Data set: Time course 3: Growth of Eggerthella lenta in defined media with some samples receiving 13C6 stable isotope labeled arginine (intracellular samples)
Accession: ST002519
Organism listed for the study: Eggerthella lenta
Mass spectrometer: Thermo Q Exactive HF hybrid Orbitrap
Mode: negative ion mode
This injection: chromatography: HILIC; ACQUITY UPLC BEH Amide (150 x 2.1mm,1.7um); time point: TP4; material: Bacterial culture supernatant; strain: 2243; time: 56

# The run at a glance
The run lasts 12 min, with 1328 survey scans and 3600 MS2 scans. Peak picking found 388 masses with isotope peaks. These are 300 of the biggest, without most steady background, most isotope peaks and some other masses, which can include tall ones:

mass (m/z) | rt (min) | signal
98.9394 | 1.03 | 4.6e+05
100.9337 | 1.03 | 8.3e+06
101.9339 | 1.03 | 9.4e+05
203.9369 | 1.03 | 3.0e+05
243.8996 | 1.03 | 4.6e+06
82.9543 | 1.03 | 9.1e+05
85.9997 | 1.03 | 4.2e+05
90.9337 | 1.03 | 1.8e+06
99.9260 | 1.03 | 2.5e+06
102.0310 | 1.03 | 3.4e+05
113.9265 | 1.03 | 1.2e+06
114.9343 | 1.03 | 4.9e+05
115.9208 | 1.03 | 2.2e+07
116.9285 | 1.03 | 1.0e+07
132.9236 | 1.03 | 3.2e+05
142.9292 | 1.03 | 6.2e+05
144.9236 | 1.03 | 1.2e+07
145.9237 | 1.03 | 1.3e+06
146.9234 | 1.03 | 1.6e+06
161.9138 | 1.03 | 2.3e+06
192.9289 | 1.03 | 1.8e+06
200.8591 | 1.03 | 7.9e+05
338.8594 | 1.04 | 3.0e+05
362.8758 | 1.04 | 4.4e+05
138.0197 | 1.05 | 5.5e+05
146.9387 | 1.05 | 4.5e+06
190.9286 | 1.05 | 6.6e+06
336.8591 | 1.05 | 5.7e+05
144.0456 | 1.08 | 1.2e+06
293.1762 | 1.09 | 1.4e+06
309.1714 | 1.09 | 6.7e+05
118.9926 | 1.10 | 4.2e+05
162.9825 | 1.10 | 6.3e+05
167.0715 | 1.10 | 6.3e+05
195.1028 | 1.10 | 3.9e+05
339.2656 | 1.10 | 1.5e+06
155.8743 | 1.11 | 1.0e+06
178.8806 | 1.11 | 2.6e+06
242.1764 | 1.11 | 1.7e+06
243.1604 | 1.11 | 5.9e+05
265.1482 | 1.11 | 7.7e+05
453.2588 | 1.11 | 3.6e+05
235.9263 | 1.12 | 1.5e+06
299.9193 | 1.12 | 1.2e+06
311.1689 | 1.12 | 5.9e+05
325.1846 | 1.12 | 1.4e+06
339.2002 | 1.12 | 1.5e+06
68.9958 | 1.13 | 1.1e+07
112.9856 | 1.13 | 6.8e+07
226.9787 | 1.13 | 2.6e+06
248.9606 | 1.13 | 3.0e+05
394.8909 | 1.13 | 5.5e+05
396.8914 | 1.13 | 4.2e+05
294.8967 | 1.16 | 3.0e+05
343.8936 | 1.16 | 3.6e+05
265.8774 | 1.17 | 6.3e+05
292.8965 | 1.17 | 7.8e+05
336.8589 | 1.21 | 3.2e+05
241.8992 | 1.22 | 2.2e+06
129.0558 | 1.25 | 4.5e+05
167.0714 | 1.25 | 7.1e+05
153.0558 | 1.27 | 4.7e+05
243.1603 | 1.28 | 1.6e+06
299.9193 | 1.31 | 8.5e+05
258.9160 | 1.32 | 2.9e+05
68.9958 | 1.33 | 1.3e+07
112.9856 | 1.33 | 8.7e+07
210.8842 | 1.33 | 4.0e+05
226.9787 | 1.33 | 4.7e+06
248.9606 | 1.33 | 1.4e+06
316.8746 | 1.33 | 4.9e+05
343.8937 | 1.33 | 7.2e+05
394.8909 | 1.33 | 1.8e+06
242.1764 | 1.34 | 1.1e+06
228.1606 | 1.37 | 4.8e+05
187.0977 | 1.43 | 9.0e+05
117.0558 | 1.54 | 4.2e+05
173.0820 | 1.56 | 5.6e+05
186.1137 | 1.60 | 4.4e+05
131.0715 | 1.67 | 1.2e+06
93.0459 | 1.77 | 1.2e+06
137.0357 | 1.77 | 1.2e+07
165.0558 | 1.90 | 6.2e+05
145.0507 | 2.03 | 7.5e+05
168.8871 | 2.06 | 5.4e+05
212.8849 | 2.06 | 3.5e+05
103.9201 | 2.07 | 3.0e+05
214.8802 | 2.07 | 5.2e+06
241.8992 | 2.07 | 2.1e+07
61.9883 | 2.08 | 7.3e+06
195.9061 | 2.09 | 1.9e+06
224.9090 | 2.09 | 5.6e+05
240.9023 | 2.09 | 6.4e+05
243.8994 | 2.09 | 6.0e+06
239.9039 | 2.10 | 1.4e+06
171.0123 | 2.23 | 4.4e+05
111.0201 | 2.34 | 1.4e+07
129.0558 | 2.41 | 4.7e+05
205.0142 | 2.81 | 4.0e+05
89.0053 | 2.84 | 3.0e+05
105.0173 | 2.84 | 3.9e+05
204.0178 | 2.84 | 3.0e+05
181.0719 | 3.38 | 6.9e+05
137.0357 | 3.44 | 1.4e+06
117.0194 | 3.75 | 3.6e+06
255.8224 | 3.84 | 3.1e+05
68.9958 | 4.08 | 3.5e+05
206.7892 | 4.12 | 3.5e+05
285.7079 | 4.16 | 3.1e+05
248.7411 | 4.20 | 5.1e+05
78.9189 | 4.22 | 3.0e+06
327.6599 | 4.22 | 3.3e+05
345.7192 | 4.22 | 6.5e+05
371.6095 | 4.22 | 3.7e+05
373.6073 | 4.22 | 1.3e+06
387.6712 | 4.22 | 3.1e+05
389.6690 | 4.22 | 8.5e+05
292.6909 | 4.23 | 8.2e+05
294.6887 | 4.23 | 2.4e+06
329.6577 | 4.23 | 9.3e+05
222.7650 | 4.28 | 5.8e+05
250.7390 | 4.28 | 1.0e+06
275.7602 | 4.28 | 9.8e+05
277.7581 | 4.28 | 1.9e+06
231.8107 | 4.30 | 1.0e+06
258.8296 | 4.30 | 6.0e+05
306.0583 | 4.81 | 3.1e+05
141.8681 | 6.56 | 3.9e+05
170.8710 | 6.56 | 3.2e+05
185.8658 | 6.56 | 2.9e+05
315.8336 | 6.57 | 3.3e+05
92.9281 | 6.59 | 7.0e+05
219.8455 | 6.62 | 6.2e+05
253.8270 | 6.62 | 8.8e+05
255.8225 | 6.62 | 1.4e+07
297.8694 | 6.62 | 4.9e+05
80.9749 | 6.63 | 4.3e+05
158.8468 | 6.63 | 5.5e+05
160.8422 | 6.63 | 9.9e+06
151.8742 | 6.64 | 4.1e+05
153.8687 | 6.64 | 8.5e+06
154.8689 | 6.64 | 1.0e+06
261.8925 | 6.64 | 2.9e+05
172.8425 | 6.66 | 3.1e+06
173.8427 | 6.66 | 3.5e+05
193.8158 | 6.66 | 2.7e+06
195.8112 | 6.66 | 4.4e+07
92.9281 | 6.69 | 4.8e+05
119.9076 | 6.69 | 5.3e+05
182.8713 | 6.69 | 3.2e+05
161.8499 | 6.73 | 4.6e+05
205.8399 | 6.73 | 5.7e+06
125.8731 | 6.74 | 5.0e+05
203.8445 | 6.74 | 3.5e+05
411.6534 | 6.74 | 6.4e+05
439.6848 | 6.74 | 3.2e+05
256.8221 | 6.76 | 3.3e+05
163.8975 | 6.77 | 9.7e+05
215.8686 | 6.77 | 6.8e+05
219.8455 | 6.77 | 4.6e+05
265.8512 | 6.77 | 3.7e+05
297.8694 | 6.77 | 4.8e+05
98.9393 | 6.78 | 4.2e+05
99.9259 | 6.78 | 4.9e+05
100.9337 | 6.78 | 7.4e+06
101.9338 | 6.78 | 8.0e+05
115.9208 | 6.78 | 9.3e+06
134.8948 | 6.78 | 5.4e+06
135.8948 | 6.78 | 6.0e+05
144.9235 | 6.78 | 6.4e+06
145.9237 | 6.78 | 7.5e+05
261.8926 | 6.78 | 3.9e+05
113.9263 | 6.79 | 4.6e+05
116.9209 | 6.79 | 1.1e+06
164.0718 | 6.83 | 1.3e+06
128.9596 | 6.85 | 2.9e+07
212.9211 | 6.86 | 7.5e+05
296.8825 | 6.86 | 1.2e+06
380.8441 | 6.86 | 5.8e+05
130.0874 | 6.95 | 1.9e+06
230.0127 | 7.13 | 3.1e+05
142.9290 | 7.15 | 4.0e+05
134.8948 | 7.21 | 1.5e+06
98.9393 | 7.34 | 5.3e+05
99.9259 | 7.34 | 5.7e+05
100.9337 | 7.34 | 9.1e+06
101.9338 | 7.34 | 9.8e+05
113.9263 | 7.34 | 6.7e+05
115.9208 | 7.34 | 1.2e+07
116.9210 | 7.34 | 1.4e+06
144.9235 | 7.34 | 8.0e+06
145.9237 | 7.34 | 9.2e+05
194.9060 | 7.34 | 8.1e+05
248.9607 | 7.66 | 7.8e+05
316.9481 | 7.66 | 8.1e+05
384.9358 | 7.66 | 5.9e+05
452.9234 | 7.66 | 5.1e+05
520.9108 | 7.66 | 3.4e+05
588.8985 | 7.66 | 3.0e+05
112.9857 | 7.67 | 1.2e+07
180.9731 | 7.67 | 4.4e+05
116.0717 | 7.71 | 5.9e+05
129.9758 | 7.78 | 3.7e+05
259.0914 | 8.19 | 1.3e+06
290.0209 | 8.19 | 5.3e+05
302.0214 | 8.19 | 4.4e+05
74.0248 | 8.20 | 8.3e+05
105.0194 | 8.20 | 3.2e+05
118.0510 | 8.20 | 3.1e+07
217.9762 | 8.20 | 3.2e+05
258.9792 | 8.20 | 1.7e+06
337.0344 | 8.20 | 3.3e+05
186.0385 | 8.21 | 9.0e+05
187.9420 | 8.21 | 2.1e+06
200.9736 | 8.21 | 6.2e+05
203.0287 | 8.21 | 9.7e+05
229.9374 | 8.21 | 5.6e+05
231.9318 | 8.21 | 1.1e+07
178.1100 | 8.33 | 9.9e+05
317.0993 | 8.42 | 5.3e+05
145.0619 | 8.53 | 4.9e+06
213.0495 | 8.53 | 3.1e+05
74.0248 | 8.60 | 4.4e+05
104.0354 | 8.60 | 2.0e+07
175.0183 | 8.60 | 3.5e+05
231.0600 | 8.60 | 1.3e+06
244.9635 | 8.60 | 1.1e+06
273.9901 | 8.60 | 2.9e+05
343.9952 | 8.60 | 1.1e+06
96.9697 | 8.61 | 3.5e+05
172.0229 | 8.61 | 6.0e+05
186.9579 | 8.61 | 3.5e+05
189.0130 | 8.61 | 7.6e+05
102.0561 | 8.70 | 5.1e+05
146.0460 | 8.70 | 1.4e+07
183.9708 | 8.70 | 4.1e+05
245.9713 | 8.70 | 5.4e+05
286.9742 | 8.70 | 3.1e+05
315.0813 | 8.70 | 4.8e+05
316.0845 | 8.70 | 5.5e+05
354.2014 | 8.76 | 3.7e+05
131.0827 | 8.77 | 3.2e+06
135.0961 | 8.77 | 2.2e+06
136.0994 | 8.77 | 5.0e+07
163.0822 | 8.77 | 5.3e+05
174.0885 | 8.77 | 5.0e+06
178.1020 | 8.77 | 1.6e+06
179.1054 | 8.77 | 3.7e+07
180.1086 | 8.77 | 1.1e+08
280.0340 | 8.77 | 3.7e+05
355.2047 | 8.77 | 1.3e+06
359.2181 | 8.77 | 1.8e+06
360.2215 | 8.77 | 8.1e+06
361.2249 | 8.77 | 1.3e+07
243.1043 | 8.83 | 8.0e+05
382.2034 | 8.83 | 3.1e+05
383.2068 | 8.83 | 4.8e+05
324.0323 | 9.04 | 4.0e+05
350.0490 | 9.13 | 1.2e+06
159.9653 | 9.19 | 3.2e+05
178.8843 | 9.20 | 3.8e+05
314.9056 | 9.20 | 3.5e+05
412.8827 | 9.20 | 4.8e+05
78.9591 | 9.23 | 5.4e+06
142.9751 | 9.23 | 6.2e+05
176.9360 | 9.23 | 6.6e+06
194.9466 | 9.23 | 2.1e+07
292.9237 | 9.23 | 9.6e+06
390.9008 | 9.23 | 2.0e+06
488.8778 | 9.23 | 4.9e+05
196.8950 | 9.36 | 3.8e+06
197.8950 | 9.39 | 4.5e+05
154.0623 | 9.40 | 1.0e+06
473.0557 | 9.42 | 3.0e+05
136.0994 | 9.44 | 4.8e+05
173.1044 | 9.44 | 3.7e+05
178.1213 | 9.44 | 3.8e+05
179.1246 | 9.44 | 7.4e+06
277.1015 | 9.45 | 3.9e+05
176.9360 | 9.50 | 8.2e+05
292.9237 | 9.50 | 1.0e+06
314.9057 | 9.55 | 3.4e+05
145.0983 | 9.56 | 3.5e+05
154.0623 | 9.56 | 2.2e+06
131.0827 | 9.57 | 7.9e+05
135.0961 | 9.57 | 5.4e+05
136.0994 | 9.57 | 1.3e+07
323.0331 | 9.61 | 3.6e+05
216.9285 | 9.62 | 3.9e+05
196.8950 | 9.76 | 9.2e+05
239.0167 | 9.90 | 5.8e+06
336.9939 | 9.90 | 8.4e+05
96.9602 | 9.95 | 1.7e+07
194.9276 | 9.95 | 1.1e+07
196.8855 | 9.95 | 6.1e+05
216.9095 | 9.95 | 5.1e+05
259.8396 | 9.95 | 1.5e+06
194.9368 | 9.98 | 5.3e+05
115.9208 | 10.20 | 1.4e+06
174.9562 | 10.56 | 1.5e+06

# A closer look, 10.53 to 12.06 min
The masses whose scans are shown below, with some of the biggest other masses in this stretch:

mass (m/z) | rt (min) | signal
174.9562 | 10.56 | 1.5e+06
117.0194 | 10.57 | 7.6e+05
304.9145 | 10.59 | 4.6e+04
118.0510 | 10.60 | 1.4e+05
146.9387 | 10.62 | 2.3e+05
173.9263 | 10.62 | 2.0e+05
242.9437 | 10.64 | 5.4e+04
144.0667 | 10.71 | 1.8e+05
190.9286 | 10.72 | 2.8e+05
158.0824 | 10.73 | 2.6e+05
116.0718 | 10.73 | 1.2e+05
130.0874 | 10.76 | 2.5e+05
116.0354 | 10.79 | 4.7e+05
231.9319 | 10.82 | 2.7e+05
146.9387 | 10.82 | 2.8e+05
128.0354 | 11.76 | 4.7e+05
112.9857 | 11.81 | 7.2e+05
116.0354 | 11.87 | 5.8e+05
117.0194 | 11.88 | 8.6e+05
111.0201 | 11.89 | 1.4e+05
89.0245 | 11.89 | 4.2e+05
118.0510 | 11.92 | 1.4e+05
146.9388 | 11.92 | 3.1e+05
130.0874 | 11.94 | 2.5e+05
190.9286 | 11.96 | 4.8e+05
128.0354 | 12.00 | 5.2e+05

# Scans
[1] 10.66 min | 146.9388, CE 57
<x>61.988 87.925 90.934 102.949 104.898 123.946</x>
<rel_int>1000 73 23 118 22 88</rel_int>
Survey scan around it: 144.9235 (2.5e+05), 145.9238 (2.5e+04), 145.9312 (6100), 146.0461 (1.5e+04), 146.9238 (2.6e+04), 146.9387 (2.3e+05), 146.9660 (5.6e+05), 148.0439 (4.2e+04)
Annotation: Reads as inorganic or metal-containing ion. The spectrum may be mixed.

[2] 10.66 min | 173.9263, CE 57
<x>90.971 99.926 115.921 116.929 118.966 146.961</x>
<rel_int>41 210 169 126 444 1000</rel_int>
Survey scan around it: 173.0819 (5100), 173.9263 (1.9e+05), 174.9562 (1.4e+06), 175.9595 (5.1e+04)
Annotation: Reads as inorganic or metal-containing ion.

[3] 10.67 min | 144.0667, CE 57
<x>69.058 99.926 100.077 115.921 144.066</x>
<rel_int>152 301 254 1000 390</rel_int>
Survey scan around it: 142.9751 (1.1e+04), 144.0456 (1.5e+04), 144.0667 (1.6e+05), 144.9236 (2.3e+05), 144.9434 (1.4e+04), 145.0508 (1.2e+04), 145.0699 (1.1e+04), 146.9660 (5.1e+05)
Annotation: Ion formula probably C6H10NO3-.

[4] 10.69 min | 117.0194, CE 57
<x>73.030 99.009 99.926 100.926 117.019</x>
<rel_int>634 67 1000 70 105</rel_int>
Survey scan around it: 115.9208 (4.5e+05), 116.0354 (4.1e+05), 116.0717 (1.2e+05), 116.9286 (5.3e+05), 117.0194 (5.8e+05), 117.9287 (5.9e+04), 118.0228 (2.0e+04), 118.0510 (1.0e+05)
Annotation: [M-H]- of C4H6O4, probably Succinic acid, O=C(O)CCC(=O)O. The spectrum may be mixed.

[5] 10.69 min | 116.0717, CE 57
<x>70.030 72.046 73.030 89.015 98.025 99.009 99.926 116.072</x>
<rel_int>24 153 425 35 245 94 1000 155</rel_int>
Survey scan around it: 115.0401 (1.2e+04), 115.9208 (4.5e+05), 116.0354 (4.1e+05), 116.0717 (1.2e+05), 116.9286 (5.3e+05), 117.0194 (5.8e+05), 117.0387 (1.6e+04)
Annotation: Ion C5H10NO2-, likely [M-H]- of C5H11NO2; structure open. Much of the strong signal is not assigned to this ion. The spectrum may be mixed.

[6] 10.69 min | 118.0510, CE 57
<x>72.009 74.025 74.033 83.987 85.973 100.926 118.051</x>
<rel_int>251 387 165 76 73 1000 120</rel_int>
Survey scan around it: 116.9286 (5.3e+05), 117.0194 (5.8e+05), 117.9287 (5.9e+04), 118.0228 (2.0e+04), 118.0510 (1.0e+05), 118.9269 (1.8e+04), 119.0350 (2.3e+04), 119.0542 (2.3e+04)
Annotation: No confident formula. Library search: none. The spectrum may be mixed.

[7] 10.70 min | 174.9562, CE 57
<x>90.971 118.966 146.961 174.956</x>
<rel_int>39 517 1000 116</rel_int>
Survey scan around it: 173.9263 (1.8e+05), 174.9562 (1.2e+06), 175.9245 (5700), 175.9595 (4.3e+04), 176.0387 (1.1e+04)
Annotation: Reads as calcium adduct ion (CaC3H3O6-).

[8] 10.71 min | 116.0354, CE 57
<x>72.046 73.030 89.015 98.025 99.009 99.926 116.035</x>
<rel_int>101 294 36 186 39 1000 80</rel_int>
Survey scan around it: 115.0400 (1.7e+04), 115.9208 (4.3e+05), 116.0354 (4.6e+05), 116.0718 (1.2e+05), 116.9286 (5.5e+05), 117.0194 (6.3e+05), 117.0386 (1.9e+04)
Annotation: The ion is C4H6NO3-. Much of the strong signal is not assigned to this ion. The spectrum may be mixed.

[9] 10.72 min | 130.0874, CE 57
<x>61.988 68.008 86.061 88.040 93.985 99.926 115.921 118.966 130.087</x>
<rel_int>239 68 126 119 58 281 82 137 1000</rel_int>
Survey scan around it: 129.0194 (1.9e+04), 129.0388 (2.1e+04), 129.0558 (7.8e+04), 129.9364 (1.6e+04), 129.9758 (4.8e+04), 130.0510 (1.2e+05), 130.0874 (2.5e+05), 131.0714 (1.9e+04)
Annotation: The ion is C6H12NO2-.

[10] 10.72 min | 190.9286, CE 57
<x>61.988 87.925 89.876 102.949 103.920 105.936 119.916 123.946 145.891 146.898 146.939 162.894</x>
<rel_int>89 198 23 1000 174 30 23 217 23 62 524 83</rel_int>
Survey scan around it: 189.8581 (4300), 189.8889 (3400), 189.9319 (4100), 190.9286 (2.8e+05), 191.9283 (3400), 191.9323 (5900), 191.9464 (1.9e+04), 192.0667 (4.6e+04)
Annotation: Reads as inorganic or metal-containing ion.

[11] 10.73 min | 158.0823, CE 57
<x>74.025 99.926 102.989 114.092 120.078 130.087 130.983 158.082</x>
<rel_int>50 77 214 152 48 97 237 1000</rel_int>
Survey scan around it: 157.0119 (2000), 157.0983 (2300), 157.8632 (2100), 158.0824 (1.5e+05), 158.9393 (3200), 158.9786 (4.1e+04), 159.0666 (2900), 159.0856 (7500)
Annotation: Ion C7H12NO3-, likely [M-H]- of C7H13NO3; structure open.

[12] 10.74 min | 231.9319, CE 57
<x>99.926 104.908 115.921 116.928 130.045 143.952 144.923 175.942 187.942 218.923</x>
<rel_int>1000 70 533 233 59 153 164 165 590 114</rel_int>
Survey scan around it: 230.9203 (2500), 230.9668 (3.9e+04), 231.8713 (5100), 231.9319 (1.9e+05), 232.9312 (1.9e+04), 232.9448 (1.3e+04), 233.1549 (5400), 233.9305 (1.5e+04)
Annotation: Reads as inorganic or metal-containing ion.

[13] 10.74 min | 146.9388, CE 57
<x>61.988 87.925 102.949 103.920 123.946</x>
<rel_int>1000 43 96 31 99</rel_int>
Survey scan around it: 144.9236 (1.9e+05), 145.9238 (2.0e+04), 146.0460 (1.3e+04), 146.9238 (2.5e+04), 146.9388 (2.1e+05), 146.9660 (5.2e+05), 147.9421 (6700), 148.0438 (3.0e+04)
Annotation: Reads as inorganic or metal-containing ion. The spectrum may be mixed.

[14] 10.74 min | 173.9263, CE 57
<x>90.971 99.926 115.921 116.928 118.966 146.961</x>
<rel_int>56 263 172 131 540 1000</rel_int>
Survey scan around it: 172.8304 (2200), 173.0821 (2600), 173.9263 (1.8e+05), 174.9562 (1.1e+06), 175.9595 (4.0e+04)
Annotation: Reads as inorganic or metal-containing ion.

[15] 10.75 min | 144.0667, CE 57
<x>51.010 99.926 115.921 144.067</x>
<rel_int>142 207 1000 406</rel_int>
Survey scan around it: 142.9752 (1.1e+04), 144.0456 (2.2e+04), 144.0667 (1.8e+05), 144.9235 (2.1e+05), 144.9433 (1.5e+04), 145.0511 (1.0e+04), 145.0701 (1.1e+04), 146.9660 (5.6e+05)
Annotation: Ion formula probably C6H10NO3-.

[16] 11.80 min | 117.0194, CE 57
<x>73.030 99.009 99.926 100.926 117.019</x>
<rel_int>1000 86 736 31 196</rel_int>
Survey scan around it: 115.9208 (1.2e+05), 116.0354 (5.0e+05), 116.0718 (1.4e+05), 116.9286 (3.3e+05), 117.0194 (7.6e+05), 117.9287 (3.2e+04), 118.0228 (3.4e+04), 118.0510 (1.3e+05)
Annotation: [M-H]- of C4H6O4, probably Succinic acid, O=C(O)CCC(=O)O.
Peak formulas, by exact mass:
- 73.030 = C3H5O2- loss of CO2
- 99.009 = C4H3O3- loss of H2O
- 117.019 = C4H5O4- precursor
Possible structures for C4H6O4 [M-H]- (probability):
- Succinic acid, O=C(O)CCC(=O)O (75%)
- not listed (25%)

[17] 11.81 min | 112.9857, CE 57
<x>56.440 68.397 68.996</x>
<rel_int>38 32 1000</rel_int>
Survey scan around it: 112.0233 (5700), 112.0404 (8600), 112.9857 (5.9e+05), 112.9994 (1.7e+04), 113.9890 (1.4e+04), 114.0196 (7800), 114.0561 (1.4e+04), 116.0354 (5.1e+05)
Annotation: Tentatively Trifluoroacetic acid, O=C(O)C(F)(F)F (C2HF3O2, [M-H]-). This scan alone may not settle the call.
Peak formulas, by exact mass:
- 68.996 = CF3- loss of CO2
Possible structures for C2HF3O2 [M-H]- (probability):
- Trifluoroacetic acid, O=C(O)C(F)(F)F (61%)
- 2,2-difluoro-2-hydroxyacetyl fluoride, O=C(F)C(O)(F)F (6%)
- 3,3,4-trifluorodioxetane, FC1OOC1(F)F (4%)
- not listed (29%)

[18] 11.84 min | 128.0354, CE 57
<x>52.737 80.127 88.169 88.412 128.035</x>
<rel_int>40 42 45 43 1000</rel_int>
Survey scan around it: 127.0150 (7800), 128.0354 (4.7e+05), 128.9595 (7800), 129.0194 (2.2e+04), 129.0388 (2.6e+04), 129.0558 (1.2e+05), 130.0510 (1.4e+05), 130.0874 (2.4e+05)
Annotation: The ion is C5H6NO3-. This scan alone may not settle the call.

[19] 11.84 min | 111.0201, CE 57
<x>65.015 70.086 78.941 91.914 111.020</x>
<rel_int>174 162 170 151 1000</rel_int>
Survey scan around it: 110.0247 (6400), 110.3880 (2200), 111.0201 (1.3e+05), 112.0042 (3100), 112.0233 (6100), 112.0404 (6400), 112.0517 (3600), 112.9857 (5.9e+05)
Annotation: The ion is C4H3N2O2-.

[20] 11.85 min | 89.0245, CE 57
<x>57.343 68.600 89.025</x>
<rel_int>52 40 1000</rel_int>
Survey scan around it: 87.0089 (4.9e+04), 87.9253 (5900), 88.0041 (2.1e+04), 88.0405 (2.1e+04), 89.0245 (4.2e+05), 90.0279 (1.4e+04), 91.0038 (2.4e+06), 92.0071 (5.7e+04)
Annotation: The ion is C3H5O3-. This scan alone may not settle the call.

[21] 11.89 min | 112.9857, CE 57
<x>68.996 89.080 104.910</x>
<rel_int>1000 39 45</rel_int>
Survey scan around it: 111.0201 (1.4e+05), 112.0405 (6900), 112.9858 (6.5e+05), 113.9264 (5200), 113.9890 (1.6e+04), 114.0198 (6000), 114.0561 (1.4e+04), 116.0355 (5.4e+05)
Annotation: [M-H]- of C2HF3O2, probably Trifluoroacetic acid, O=C(O)C(F)(F)F. Class: Carboxylic acids and derivatives.
Peak formulas, by exact mass:
- 68.996 = CF3- loss of CO2
Possible structures for C2HF3O2 [M-H]- (probability):
- Trifluoroacetic acid, O=C(O)C(F)(F)F (72%)
- not listed (28%)

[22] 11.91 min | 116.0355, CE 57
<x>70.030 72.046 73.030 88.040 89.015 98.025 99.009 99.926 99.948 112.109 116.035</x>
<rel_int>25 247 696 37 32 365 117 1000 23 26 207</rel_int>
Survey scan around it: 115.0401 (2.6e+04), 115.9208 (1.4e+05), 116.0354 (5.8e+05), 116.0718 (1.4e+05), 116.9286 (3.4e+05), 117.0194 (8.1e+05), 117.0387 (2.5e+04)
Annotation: The ion is C4H6NO3-.
Peak formulas, by exact mass:
- 72.046 = C3H6NO- loss of CO2
- 73.030 = C3H5O2- loss of HNCO
- 98.025 = C4H4NO2- loss of H2O
- 99.009 = C4H3O3- loss of NH3
- 116.035 = C4H6NO3- precursor

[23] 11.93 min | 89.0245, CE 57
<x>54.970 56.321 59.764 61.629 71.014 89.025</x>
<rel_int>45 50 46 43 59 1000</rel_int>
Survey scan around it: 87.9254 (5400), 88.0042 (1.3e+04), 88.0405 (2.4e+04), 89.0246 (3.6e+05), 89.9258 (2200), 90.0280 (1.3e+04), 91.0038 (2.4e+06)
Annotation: Ion formula probably C3H5O3-.

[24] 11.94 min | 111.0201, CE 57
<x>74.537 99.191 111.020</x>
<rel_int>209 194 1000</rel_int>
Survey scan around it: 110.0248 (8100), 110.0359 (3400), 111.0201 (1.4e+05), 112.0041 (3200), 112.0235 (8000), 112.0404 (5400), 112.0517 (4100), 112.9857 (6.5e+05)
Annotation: The ion is C4H3N2O2-. This scan alone may not settle the call.

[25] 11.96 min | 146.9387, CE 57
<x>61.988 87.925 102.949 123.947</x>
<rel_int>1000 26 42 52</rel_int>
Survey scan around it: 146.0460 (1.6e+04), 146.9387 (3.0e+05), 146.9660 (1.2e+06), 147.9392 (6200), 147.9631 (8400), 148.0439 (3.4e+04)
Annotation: Reads as inorganic or metal-containing ion. This scan alone may not settle the call. The spectrum may be mixed.

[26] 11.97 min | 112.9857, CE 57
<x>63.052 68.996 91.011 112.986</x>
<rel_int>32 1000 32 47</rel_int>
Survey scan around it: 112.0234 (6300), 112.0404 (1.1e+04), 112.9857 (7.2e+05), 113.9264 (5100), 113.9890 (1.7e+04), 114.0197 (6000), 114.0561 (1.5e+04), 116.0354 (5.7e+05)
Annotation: Tentatively Trifluoroacetic acid, O=C(O)C(F)(F)F (C2HF3O2, [M-H]-). Class: Carboxylic acids and derivatives.
Peak formulas, by exact mass:
- 68.996 = CF3- loss of CO2
- 112.986 = C2F3O2- precursor
Possible structures for C2HF3O2 [M-H]- (probability):
- Trifluoroacetic acid, O=C(O)C(F)(F)F (64%)
- 2,2-difluoro-2-hydroxyacetyl fluoride, O=C(F)C(O)(F)F (6%)
- 3,3,4-trifluorodioxetane, FC1OOC1(F)F (4%)
- not listed (26%)

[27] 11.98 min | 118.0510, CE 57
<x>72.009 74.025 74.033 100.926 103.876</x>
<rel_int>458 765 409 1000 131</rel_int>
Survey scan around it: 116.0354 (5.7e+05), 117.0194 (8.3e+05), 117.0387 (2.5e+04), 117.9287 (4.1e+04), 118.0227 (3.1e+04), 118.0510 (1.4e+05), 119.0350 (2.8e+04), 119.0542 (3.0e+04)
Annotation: Neutral losses: C2H6O to 72.009. No confident formula. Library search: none.

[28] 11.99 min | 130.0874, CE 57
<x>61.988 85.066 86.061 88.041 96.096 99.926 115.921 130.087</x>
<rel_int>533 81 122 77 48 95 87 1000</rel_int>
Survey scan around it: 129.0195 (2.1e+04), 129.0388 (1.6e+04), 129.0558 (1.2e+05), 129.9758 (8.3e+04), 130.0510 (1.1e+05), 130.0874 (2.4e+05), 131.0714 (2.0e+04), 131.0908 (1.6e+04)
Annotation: The ion is C6H12NO2-.

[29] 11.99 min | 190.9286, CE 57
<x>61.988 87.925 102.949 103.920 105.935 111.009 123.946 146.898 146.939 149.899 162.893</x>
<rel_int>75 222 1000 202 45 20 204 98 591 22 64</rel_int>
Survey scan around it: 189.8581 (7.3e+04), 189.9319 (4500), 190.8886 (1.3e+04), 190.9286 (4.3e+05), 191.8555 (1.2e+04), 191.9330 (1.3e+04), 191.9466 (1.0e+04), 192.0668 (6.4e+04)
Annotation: Reads as inorganic or metal-containing ion.

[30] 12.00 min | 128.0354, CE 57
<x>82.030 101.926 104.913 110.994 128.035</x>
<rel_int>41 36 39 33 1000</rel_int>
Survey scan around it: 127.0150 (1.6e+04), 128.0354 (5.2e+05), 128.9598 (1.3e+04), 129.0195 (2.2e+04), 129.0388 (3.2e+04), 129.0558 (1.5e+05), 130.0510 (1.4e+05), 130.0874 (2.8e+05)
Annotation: The ion is C5H6NO3-.

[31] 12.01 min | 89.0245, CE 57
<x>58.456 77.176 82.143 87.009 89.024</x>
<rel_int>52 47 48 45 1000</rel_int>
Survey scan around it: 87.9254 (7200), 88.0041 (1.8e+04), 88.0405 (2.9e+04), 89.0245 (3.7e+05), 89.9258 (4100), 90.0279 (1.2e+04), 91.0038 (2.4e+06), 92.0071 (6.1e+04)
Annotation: The ion is C3H5O3-. This scan alone may not settle the call.

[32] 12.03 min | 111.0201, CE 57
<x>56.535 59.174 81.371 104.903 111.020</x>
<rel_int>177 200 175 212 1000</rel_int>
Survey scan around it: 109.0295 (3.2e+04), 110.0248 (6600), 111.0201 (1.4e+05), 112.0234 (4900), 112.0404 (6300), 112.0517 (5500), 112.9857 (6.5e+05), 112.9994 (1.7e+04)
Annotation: The ion is C4H3N2O2-. This scan alone may not settle the call.

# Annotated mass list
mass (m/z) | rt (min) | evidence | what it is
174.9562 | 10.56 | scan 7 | probably a calcium adduct ion
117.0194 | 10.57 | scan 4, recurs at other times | likely Succinic acid, C4H6O4 [M-H]- (the spectrum may be mixed) (perhaps background, or a peak's tail)
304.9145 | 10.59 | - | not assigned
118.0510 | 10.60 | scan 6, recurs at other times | not assigned (perhaps background, or a peak's tail)
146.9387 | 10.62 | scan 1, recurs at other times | probably an inorganic or metal-containing ion (perhaps background, or a peak's tail)
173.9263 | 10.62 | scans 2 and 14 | probably an inorganic or metal-containing ion
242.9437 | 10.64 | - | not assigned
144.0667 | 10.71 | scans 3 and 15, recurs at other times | tentatively C6H10NO3- (perhaps background, or a peak's tail)
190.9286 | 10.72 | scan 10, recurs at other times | probably an inorganic or metal-containing ion (perhaps background, or a peak's tail)
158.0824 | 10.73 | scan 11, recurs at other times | probably C7H13NO3 [M-H]- (perhaps background, or a peak's tail)
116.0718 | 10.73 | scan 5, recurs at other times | probably C5H11NO2 [M-H]- (the spectrum may be mixed) (perhaps background, or a peak's tail)
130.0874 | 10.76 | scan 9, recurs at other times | probably C6H12NO2- (perhaps background, or a peak's tail)
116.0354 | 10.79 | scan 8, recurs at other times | probably C4H6NO3- (the spectrum may be mixed) (perhaps background, or a peak's tail)
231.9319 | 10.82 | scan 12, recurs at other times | probably an inorganic or metal-containing ion (perhaps background, or a peak's tail)
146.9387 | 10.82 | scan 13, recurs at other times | probably an inorganic or metal-containing ion (perhaps background, or a peak's tail)
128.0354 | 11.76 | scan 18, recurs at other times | probably C5H6NO3- (perhaps background, or a peak's tail)
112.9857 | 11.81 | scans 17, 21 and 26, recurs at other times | likely Trifluoroacetic acid, C2HF3O2 [M-H]-, usually a lab contaminant (perhaps background, or a peak's tail)
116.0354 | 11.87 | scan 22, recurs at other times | C4H6NO3- (perhaps background, or a peak's tail)
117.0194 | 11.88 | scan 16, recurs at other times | likely Succinic acid, C4H6O4 [M-H]- (perhaps background, or a peak's tail)
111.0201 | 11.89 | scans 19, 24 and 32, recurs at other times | probably C4H3N2O2- (perhaps background, or a peak's tail)
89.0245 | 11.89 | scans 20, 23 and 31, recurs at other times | probably C3H5O3- (perhaps background, or a peak's tail)
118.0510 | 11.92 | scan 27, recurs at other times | not assigned (perhaps background, or a peak's tail)
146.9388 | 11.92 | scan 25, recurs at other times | probably an inorganic or metal-containing ion (perhaps background, or a peak's tail)
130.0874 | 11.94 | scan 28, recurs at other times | probably C6H12NO2- (perhaps background, or a peak's tail)
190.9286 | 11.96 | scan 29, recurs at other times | probably an inorganic or metal-containing ion (perhaps background, or a peak's tail)
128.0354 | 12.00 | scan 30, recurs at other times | probably C5H6NO3- (perhaps background, or a peak's tail)